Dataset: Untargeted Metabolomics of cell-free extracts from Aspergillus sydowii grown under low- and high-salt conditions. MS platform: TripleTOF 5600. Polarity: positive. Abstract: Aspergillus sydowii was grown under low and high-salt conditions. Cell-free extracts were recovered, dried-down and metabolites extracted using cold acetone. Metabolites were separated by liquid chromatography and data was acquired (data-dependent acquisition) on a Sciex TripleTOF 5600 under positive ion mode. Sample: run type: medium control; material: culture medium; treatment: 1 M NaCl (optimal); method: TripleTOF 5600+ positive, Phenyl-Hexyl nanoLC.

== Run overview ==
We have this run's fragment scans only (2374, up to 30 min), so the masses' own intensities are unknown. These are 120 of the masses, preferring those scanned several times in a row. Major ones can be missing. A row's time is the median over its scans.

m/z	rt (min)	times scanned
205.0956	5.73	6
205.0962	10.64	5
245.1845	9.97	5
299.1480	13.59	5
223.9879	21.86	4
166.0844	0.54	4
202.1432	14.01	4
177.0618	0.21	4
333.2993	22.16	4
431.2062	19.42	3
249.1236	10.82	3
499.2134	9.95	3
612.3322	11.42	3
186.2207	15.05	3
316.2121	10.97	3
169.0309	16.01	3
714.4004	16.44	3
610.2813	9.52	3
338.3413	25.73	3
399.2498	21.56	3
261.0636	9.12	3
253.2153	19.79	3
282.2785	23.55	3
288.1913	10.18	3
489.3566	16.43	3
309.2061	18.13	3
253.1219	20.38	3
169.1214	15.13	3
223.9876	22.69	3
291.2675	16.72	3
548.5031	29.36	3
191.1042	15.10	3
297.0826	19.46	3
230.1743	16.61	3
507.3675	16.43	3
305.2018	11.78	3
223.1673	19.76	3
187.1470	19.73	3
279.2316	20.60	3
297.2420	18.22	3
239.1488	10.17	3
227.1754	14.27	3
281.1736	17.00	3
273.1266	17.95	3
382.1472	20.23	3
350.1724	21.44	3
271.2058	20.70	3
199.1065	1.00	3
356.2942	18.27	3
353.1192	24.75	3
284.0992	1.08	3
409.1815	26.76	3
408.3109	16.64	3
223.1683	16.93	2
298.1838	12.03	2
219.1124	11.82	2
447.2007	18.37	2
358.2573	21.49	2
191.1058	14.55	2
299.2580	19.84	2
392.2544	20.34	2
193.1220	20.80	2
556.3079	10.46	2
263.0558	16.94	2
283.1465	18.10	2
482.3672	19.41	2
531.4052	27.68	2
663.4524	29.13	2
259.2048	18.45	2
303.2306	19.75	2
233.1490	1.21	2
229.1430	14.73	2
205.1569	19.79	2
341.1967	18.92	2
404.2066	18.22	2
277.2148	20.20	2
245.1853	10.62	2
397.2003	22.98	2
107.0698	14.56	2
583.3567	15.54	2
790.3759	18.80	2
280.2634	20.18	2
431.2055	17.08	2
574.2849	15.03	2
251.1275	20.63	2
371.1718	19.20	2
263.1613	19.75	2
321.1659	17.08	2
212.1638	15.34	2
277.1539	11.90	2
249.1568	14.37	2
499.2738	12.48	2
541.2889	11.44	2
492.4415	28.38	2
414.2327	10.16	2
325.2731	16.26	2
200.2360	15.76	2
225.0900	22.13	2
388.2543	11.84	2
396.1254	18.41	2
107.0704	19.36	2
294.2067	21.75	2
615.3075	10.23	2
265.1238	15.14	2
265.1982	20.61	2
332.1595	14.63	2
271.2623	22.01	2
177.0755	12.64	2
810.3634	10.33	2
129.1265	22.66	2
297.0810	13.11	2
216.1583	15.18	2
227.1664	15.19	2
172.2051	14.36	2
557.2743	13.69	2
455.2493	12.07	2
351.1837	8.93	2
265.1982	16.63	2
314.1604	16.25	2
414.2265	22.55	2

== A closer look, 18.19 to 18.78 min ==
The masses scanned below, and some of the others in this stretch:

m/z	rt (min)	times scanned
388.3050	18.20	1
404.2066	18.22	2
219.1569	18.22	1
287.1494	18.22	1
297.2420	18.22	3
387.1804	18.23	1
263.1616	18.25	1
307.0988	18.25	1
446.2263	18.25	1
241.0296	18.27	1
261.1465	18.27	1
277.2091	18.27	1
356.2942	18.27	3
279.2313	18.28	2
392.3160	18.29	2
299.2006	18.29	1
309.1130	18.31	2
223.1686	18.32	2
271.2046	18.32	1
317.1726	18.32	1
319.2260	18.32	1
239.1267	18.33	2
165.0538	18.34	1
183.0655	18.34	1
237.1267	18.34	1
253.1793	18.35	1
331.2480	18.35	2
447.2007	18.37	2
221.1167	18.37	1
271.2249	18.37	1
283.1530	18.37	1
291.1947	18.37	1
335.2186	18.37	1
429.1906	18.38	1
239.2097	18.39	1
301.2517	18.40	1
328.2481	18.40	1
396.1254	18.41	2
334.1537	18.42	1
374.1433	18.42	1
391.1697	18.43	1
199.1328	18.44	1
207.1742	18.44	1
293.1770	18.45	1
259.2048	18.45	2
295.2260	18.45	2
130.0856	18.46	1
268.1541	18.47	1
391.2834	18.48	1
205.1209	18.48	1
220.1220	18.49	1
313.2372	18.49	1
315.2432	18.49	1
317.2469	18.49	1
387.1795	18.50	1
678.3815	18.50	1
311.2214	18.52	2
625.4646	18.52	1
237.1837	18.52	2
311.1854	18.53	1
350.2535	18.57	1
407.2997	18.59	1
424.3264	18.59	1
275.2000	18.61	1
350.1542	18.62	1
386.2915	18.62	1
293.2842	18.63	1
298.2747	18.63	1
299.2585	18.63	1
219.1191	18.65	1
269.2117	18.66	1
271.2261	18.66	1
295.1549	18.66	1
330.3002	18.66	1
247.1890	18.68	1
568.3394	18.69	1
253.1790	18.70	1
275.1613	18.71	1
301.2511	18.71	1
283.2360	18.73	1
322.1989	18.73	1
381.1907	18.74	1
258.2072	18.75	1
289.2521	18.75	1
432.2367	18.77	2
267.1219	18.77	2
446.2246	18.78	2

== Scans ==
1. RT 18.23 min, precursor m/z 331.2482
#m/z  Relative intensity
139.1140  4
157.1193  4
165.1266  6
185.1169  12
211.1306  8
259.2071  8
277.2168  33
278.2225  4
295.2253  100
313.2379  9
Ion C18H35O5+, likely [M+H]+ of C18H34O5; structure open.
Annotated peaks: 313.2379 C18H33O4+ (H2O lost); 295.2253 C18H31O3+ (2 H2O lost); 277.2168 C18H29O2+ (3 H2O lost); 259.2071 C18H27O+; 185.1169 C10H17O3+; 165.1266 C11H17O+

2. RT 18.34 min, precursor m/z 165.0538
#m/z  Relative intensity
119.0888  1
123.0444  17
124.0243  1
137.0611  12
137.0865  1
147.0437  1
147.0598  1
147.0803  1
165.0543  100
Composition C9H9O3+; not identified further.
Annotated peaks: 165.0543 C9H9O3+ (precursor); 147.0437 C9H7O2+ (H2O lost); 137.0611 C8H9O2+ (CO lost); 123.0444 C7H7O2+ (C2H2O lost)

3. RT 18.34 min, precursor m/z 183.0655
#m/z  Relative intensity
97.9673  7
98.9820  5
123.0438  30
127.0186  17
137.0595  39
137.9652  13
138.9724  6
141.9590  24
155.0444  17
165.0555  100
Ion C9H11O4+, likely [M+H]+ of C9H10O4; structure open.
Candidates for C9H10O4 [M+H]+, with the chance of each: Dihydrocaffeic acid, O=C(O)CCc1ccc(O)c(O)c1: 0.15; COc1ccc(CC(=O)O)cc1O: 0.05; 4-Hydroxyphenyllactic acid, CC(O)(C(=O)O)c1ccc(O)cc1: 0.04; something else: 0.76
Annotated peaks: 165.0555 C9H9O3+ (H2O lost); 137.0595 C8H9O2+ (CH2O2 lost); 123.0438 C7H7O2+ (C2H4O2 lost)

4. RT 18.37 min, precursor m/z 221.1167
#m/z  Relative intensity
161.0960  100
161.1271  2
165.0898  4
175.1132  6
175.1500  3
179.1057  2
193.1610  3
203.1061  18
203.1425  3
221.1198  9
Composition C13H17O3+; not identified further.
Annotated peaks: 221.1198 C13H17O3+ (precursor); 203.1061 C13H15O2+ (H2O lost); 175.1132 C12H15O+ (CH2O2 lost); 161.0960 C11H13O+ (C2H4O2 lost)

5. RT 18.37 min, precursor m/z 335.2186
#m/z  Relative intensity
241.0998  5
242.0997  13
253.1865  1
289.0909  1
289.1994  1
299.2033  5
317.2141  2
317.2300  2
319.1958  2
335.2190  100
Best ion formula, uncertain: C20H31O4+. A better scan would help confirm this.

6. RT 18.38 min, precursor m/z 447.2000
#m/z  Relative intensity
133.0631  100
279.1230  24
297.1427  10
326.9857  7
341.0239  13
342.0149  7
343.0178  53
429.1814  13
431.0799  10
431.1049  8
Ion C24H31O8+, likely [M+H]+ of C24H30O8; structure open.
Annotated peaks: 279.1230 C15H19O5+; 133.0631 C9H9O+

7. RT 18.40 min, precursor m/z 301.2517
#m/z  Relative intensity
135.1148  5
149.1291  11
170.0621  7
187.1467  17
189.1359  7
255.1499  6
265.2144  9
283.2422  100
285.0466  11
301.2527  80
Ion C21H33O+, likely [M+H]+ of C21H32O; structure open.
Candidates, with the chance of each: 5alpha-Pregn-2-en-20-one, CC(=O)C1CCC2C3CCC4CC=CCC4(C)C3CCC12C as [M+H]+: 0.14; 3alpha-hydroxy-5alpha-pregnan-20-one, CC(=O)C1CCC2C3CCC4CC(O)CCC4(C)C3CCC12C as [M+H-H2O]+: 0.13; CCC1CC2C3CCC(=O)C3(C)CCC2C2(C)CCCC=C12 as [M+H]+: 0.10; C=C(C)C1CCC(C)=CC1C1=CC=C(CCCCC)CC1O as [M+H]+: 0.09; something else: 0.54
Annotated peaks: 301.2527 C21H33O+ (precursor); 283.2422 C21H31+ (H2O lost); 187.1467 C14H19+

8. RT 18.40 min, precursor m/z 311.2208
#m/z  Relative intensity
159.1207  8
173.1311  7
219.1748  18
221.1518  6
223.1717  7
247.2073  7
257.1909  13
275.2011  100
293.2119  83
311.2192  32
Composition C18H31O4+; not identified further.
Annotated peaks: 311.2192 C18H31O4+ (precursor); 293.2119 C18H29O3+ (H2O lost); 275.2011 C18H27O2+ (2 H2O lost); 257.1909 C18H25O+ (3 H2O lost); 247.2073 C17H27O+ (CH2O2 + H2O lost); 223.1717 C14H23O2+ (C4H8O2 lost); 221.1518 C14H21O2+ (C4H10O2 lost); 219.1748 C15H23O+ (C3H8O3 lost)

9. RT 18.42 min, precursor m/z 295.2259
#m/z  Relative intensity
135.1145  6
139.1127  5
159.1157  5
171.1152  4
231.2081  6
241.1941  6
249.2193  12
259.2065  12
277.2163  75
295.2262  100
Composition C18H31O3+; not identified further.
Annotated peaks: 295.2262 C18H31O3+ (precursor); 277.2163 C18H29O2+ (H2O lost); 259.2065 C18H27O+ (2 H2O lost); 249.2193 C17H29O+ (CH2O2 lost); 241.1941 C18H25+ (3 H2O lost); 159.1157 C12H15+; 139.1127 C9H15O+

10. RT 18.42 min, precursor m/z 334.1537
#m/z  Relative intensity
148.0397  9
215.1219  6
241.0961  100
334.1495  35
Best ion formula, uncertain: C20H20N3O2+.
Candidates for C20H19N3O2 [M+H]+, with the chance of each: O=C(Nc1ccccc1)c1ccc2c(=O)n3c(nc2c1)CCCCC3: 0.37; something else: 0.63
Annotated peaks: 241.0961 C14H13N2O2+ (C6H7N lost); 148.0397 C8H6NO2+

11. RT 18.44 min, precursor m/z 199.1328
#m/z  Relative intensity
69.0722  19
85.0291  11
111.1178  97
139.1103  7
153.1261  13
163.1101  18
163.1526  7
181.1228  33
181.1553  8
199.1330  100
Composition C11H19O3+; not identified further.
Annotated peaks: 199.1330 C11H19O3+ (precursor); 181.1228 C11H17O2+ (H2O lost); 163.1101 C11H15O+ (2 H2O lost); 153.1261 C10H17O+ (CH2O2 lost); 139.1103 C9H15O+ (C2H4O2 lost); 111.1178 C8H15+ (C3H4O3 lost); 85.0291 C4H5O2+

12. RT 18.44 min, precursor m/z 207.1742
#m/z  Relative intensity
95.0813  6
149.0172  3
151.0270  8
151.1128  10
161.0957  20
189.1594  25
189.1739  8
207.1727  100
Best ion formula, uncertain: C14H23O+. This spectrum alone may not be enough to confirm it.

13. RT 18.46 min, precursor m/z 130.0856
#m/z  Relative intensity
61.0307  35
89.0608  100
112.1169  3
Composition C6H12NO2+; not identified further.
Annotated peaks: 89.0608 C4H9O2+ (C2H3N lost)

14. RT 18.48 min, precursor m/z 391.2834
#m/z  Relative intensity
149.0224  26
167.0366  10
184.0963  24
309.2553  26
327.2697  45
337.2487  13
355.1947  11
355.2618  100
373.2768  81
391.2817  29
Ion C24H39O4+, likely [M+H]+ of C24H38O4; structure open.
Candidates for C24H38O4 [M+H]+, with the chance of each: 12-Ketolithocholic acid, CC(CCC(=O)O)C1CCC2C3CCC4CC(O)CCC4(C)C3CC(=O)C12C: 0.07; CC(CCC(=O)O)C1CCC2C3CCC4CCCCC4(C)C3C(=O)C(O)C12C: 0.04; something else: 0.89
Annotated peaks: 391.2817 C24H39O4+ (precursor); 373.2768 C24H37O3+ (H2O lost); 355.2618 C24H35O2+ (2 H2O lost); 327.2697 C23H35O+ (CH2O2 + H2O lost); 309.2553 C23H33+; 149.0224 C8H5O3+

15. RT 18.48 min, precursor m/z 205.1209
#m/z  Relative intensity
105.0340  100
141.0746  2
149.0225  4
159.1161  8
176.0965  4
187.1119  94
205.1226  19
Composition C13H17O2+; not identified further. Likely class: Organooxygen compounds.
Annotated peaks: 205.1226 C13H17O2+ (precursor); 187.1119 C13H15O+ (H2O lost); 159.1161 C12H15+ (CH2O2 lost); 105.0340 C7H5O+

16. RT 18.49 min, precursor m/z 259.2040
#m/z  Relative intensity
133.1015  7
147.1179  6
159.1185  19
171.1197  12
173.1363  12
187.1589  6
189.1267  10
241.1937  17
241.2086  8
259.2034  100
Composition C18H27O+; not identified further.
Annotated peaks: 259.2034 C18H27O+ (precursor); 241.1937 C18H25+ (H2O lost); 189.1267 C13H17O+ (C5H10 lost); 159.1185 C12H15+; 147.1179 C11H15+; 133.1015 C10H13+

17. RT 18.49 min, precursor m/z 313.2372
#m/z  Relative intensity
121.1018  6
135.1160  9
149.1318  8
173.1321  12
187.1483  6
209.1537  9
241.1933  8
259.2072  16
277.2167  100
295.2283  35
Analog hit: 3alpha,6beta,7beta,12alpha-Tetrahydroxy-5beta-cholan-24-oic Acid | CC(CCC(=O)O)C1CCC2C3C(O)C(O)C4CC(O)CCC4(C)C3CC(O)C12C | [M+H-2H2O]+ | delta -76.0313 | -C6H4. Ion formula C18H33O4+. The link is tentative.
Annotated peaks: 295.2283 C18H31O3+ (H2O lost); 277.2167 C18H29O2+ (2 H2O lost); 259.2072 C18H27O+ (3 H2O lost); 241.1933 C18H25+; 149.1318 C11H17+; 135.1160 C10H15+; 121.1018 C9H13+

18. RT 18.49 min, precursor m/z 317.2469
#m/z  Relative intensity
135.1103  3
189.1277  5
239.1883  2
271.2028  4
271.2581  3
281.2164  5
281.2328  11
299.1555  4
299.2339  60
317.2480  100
Ion C21H33O2+, likely [M+H]+ of C21H32O2; structure open.
Candidates for C21H32O2 [M+H]+, with the chance of each: 5beta-pregnan-3,20-dione, CC(=O)C1CCC2C3CCC4CC(=O)CCC4(C)C3CCC12C: 0.24; pregnenolone, CC(=O)C1CCC2C3CC=C4CC(O)CCC4(C)C3CCC12C: 0.13; Norboletone, CCC1(O)CCC2C3CCC4=CC(=O)CCC4C3CCC21CC: 0.06; something else: 0.57
Annotated peaks: 317.2480 C21H33O2+ (precursor); 299.2339 C21H31O+ (H2O lost); 271.2028 C19H27O+ (C2H6O lost); 189.1277 C13H17O+

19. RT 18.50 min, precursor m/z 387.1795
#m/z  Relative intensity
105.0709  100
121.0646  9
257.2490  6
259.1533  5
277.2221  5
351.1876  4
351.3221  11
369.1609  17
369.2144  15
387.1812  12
Ion C22H27O6+, likely [M+H]+ of C22H26O6; structure open. A better scan would help confirm this.
Candidates for C22H26O6 [M+H]+, with the chance of each: Cc1ccc(C2OC3COC(c4ccc(C)cc4)OC3C(C(O)CO)O2)cc1: 0.24; Cc1cccc(C2OC3COC(c4cccc(C)c4)OC3C(C(O)CO)O2)c1: 0.04; Cc1ccc(C2OC3COC(c4ccccc4C)OC3C(C(O)CO)O2)cc1: 0.03; Cc1ccccc1C1OC2COC(c3ccccc3C)OC2C(C(O)CO)O1: 0.03; something else: 0.66
Annotated peaks: 387.1812 C22H27O6+ (precursor); 121.0646 C8H9O+; 105.0709 C8H9+

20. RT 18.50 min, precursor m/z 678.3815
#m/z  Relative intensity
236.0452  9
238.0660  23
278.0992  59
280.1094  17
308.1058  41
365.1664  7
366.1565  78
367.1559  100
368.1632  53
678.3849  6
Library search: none. Tentative formulas, best first: C36H56NO11+ 0.15.

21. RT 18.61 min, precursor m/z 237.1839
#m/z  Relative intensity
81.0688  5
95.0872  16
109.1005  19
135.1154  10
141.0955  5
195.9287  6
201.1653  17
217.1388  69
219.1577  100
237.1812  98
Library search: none. No confident formula. Precursor loses 2 H2O to 201.1653. Fragments with one fitting formula: 95.0872 C7H11+.

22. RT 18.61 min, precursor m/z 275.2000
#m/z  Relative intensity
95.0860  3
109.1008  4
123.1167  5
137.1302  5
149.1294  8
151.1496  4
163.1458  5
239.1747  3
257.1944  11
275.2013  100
Best ion formula, uncertain: C18H27O2+.

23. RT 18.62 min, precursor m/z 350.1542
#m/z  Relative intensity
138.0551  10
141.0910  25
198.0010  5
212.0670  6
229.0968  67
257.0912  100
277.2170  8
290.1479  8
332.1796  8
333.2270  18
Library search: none. Tentative formulas, best first: C15H29NO4PS+ 0.08.

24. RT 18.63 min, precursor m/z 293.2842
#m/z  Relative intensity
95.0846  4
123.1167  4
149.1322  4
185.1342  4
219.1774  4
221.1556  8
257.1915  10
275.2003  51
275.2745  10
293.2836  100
Composition C20H37O+; not identified further. A better scan would help confirm this.

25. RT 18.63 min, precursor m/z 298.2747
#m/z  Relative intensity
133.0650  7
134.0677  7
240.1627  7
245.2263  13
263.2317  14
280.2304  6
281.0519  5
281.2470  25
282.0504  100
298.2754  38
Best ion formula, uncertain: C18H36NO2+. Much of the strong signal is not assigned to this ion.

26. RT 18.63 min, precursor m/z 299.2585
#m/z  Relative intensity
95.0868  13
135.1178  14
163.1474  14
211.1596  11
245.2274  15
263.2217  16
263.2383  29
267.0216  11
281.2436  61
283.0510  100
Best ion formula, uncertain: C18H35O3+.

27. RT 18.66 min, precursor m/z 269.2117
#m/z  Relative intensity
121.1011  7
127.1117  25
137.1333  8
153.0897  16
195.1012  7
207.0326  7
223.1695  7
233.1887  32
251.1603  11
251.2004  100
Best ion formula, uncertain: C16H29O3+.
Annotated peaks: 251.2004 C16H27O2+ (H2O lost); 233.1887 C16H25O+ (2 H2O lost); 223.1695 C14H23O2+ (C2H6O lost); 153.0897 C9H13O2+; 137.1333 C10H17+; 127.1117 C8H15O+; 121.1011 C9H13+

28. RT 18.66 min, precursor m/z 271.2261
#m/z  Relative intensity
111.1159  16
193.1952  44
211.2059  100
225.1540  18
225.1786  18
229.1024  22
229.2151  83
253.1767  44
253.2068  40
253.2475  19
Best ion formula, uncertain: C16H31O3+.
Candidates for C16H30O3 [M+H]+, with the chance of each: 8-oxotetradecan-6-yl acetate, CCCCCCC(=O)CC(CCCCC)OC(C)=O: 0.06; [(1S)-1-[(2S,5S)-5-butyloxolan-2-yl]hexyl] acetate, CCCCCC(OC(C)=O)C1CCC(CCCC)O1: 0.04; something else: 0.90
Annotated peaks: 229.2151 C14H29O2+ (C2H2O lost); 211.2059 C14H27O+ (C2H4O2 lost); 193.1952 C14H25+ (C2H6O3 lost); 111.1159 C8H15+

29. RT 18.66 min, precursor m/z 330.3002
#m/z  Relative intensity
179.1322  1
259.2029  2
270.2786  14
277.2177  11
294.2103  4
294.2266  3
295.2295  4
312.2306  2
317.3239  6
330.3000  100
Best ion formula, uncertain: C19H40NO3+.

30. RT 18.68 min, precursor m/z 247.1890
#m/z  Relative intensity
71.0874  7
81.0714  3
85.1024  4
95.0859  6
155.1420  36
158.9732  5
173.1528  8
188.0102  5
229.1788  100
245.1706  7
Tentatively the lipid MG 10:0 (C13H26O4, [M+H]+).
Annotated peaks: 229.1788 C13H25O3+ (H2O lost); 173.1528 C10H21O2+ (C3H6O2 lost); 155.1420 C10H19O+ (C3H8O3 lost); 95.0859 C7H11+; 71.0874 C5H11+

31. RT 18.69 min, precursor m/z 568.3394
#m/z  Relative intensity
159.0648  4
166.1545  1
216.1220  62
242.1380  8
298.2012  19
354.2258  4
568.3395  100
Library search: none. Tentative formulas, best first: C30H51NO7P+ 0.22.

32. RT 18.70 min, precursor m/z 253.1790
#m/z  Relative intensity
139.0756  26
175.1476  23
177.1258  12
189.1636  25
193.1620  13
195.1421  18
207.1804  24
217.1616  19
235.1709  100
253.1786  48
Ion C15H25O3+, likely [M+H]+ of C15H24O3; structure open.
Annotated peaks: 253.1786 C15H25O3+ (precursor); 235.1709 C15H23O2+ (H2O lost); 189.1636 C14H21+ (CH2O2 + H2O lost); 177.1258 C12H17O+ (C3H8O2 lost); 175.1476 C13H19+ (C2H6O3 lost); 139.0756 C8H11O2+

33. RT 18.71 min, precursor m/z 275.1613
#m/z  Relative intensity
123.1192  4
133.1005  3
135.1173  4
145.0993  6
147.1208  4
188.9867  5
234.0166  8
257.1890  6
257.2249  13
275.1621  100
Appears at about the same time as scan 32, and the two masses fit one molecule, C15H24O3, as [M+H]+ there and [M+Na]+ here. The ion is then C15H24NaO3+.

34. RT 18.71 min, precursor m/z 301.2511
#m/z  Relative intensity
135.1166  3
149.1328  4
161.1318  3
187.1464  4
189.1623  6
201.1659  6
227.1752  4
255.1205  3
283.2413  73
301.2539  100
Ion C21H33O+, likely [M+H]+ of C21H32O; structure open.
Candidates, with the chance of each: 5alpha-Pregn-2-en-20-one, CC(=O)C1CCC2C3CCC4CC=CCC4(C)C3CCC12C as [M+H]+: 0.15; 3alpha-hydroxy-5alpha-pregnan-20-one, CC(=O)C1CCC2C3CCC4CC(O)CCC4(C)C3CCC12C as [M+H-H2O]+: 0.10; C=C(C)C1CCC(C)=CC1C1=CC=C(CCCCC)CC1O as [M+H]+: 0.10; CCC1CC2C3CCC(=O)C3(C)CCC2C2(C)CCCC=C12 as [M+H]+: 0.08; CCC1CCCC2(C)C1=CCC1C3CCC(=O)C3(C)CCC12 as [M+H]+: 0.04; something else: 0.53
Annotated peaks: 301.2539 C21H33O+ (precursor); 283.2413 C21H31+ (H2O lost); 201.1659 C15H21+; 189.1623 C14H21+; 187.1464 C14H19+; 161.1318 C12H17+; 149.1328 C11H17+; 135.1166 C10H15+

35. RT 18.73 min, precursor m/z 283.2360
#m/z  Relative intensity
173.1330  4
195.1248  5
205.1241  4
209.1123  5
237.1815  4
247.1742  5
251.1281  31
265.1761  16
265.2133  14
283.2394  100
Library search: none. No confident formula.

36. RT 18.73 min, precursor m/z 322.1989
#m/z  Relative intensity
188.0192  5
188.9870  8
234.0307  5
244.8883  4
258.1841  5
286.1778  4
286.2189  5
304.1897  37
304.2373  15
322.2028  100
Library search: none. No confident formula. Precursor loses H2O to 304.1897, 2 H2O to 286.1778, CH2O2 + H2O to 258.1841.

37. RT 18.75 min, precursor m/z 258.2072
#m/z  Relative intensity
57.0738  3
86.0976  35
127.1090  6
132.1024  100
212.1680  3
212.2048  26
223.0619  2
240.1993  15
Best ion formula, uncertain: C14H28NO3+. A better scan would help confirm this.
Annotated peaks: 132.1024 C6H14NO2+; 86.0976 C5H12N+

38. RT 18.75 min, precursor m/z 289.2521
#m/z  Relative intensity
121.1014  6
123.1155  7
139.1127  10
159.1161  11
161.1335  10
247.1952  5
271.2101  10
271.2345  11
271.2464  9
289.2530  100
Composition C20H33O+; not identified further.

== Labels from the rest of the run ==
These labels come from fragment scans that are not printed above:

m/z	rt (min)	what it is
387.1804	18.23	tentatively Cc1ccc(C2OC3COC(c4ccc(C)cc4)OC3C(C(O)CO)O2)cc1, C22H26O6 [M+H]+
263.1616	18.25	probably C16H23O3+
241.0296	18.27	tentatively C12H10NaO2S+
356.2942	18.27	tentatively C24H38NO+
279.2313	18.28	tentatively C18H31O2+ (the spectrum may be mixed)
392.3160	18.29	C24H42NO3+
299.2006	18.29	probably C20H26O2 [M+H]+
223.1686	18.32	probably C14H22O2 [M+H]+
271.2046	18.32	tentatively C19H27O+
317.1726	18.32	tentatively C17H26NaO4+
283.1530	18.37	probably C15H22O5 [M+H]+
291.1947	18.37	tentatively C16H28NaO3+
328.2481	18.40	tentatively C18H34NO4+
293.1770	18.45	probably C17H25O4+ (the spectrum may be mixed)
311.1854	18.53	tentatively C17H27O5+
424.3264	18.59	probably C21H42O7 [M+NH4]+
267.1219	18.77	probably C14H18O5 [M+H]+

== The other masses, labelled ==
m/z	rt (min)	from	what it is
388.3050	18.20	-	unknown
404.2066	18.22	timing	probably [M+NH4]+ of the molecule that gives 387.1804 (C22H26O6)
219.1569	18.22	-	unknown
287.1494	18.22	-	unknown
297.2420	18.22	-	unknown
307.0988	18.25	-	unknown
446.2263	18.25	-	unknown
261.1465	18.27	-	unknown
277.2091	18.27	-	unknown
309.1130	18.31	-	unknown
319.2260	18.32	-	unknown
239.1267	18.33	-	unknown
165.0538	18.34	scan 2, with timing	probably [M+H-H2O]+ of the molecule that gives 183.0655 (C9H10O4)
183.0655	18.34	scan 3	probably C9H10O4 [M+H]+
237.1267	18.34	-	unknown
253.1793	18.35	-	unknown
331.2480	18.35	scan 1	probably C18H34O5 [M+H]+
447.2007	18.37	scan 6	probably C24H30O8 [M+H]+
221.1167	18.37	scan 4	C13H17O3+
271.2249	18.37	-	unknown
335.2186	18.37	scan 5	tentatively C20H31O4+
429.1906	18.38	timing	probably [M+H-H2O]+ of the molecule that gives 447.2007 (C24H30O8)
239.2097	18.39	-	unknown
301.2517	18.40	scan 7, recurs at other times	probably C21H32O [M+H]+ (perhaps background, or a peak's tail)
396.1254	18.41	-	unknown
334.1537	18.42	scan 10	tentatively C20H20N3O2+
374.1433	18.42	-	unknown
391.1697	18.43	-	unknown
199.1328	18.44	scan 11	C11H19O3+
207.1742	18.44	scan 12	tentatively C14H23O+
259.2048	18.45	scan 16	C18H27O+
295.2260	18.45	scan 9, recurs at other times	C18H31O3+ (perhaps background, or a peak's tail)
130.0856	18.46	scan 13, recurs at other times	C6H12NO2+ (perhaps background, or a peak's tail)
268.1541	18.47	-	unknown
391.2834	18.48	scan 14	probably C24H38O4 [M+H]+
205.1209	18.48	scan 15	C13H17O2+
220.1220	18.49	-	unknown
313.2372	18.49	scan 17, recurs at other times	C18H33O4+ (perhaps background, or a peak's tail)
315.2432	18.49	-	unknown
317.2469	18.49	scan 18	probably C21H32O2 [M+H]+
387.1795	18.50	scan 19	probably C22H26O6 [M+H]+
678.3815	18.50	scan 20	unknown
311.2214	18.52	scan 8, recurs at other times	C18H31O4+ (perhaps background, or a peak's tail)
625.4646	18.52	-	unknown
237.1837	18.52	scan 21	unknown
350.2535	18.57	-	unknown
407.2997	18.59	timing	probably [M+H]+ of the molecule that gives 424.3264 (C21H42O7)
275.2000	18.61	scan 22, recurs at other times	tentatively C18H27O2+ (perhaps background, or a peak's tail)
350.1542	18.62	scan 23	unknown
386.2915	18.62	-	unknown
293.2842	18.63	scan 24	probably C20H37O+
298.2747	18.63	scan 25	tentatively C18H36NO2+ (the spectrum may be mixed)
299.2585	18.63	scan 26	tentatively C18H35O3+
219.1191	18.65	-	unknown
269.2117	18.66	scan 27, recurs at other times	tentatively C16H29O3+ (perhaps background, or a peak's tail)
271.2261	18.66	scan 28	tentatively C16H31O3+
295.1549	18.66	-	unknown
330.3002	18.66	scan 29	tentatively C19H40NO3+
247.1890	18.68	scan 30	tentatively MG 10:0, C13H26O4 [M+H]+
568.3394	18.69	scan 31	unknown
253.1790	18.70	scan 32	probably C15H24O3 [M+H]+
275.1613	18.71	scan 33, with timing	probably [M+Na]+ of the molecule that gives 253.1790 (C15H24O3)
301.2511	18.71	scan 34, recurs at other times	probably C21H32O [M+H]+ (perhaps background, or a peak's tail)
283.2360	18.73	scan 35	unknown
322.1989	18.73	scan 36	unknown
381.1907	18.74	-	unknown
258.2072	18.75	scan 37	tentatively C14H28NO3+
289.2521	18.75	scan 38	probably C20H33O+
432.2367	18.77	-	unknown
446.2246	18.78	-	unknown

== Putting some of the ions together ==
- At 18.23 min, 2 masses probably come from one molecule, tentatively Cc1ccc(C2OC3COC(c4ccc(C)cc4)OC3C(C(O)CO)O2)cc1 (C22H26O6): 387.1804 [M+H]+ and 404.2066 [M+NH4]+.
- At 18.34 min, 2 masses probably come from one molecule, C9H10O4: 183.0655 [M+H]+ and 165.0538 [M+H-H2O]+.
- At 18.37 min, 2 masses probably come from one molecule, C24H30O8: 447.2007 [M+H]+ and 429.1906 [M+H-H2O]+.
- At 18.59 min, 2 masses probably come from one molecule, C21H42O7: 424.3264 [M+NH4]+ and 407.2997 [M+H]+.
- At 18.70 min, 2 masses probably come from one molecule, C15H24O3: 253.1790 [M+H]+ and 275.1613 [M+Na]+.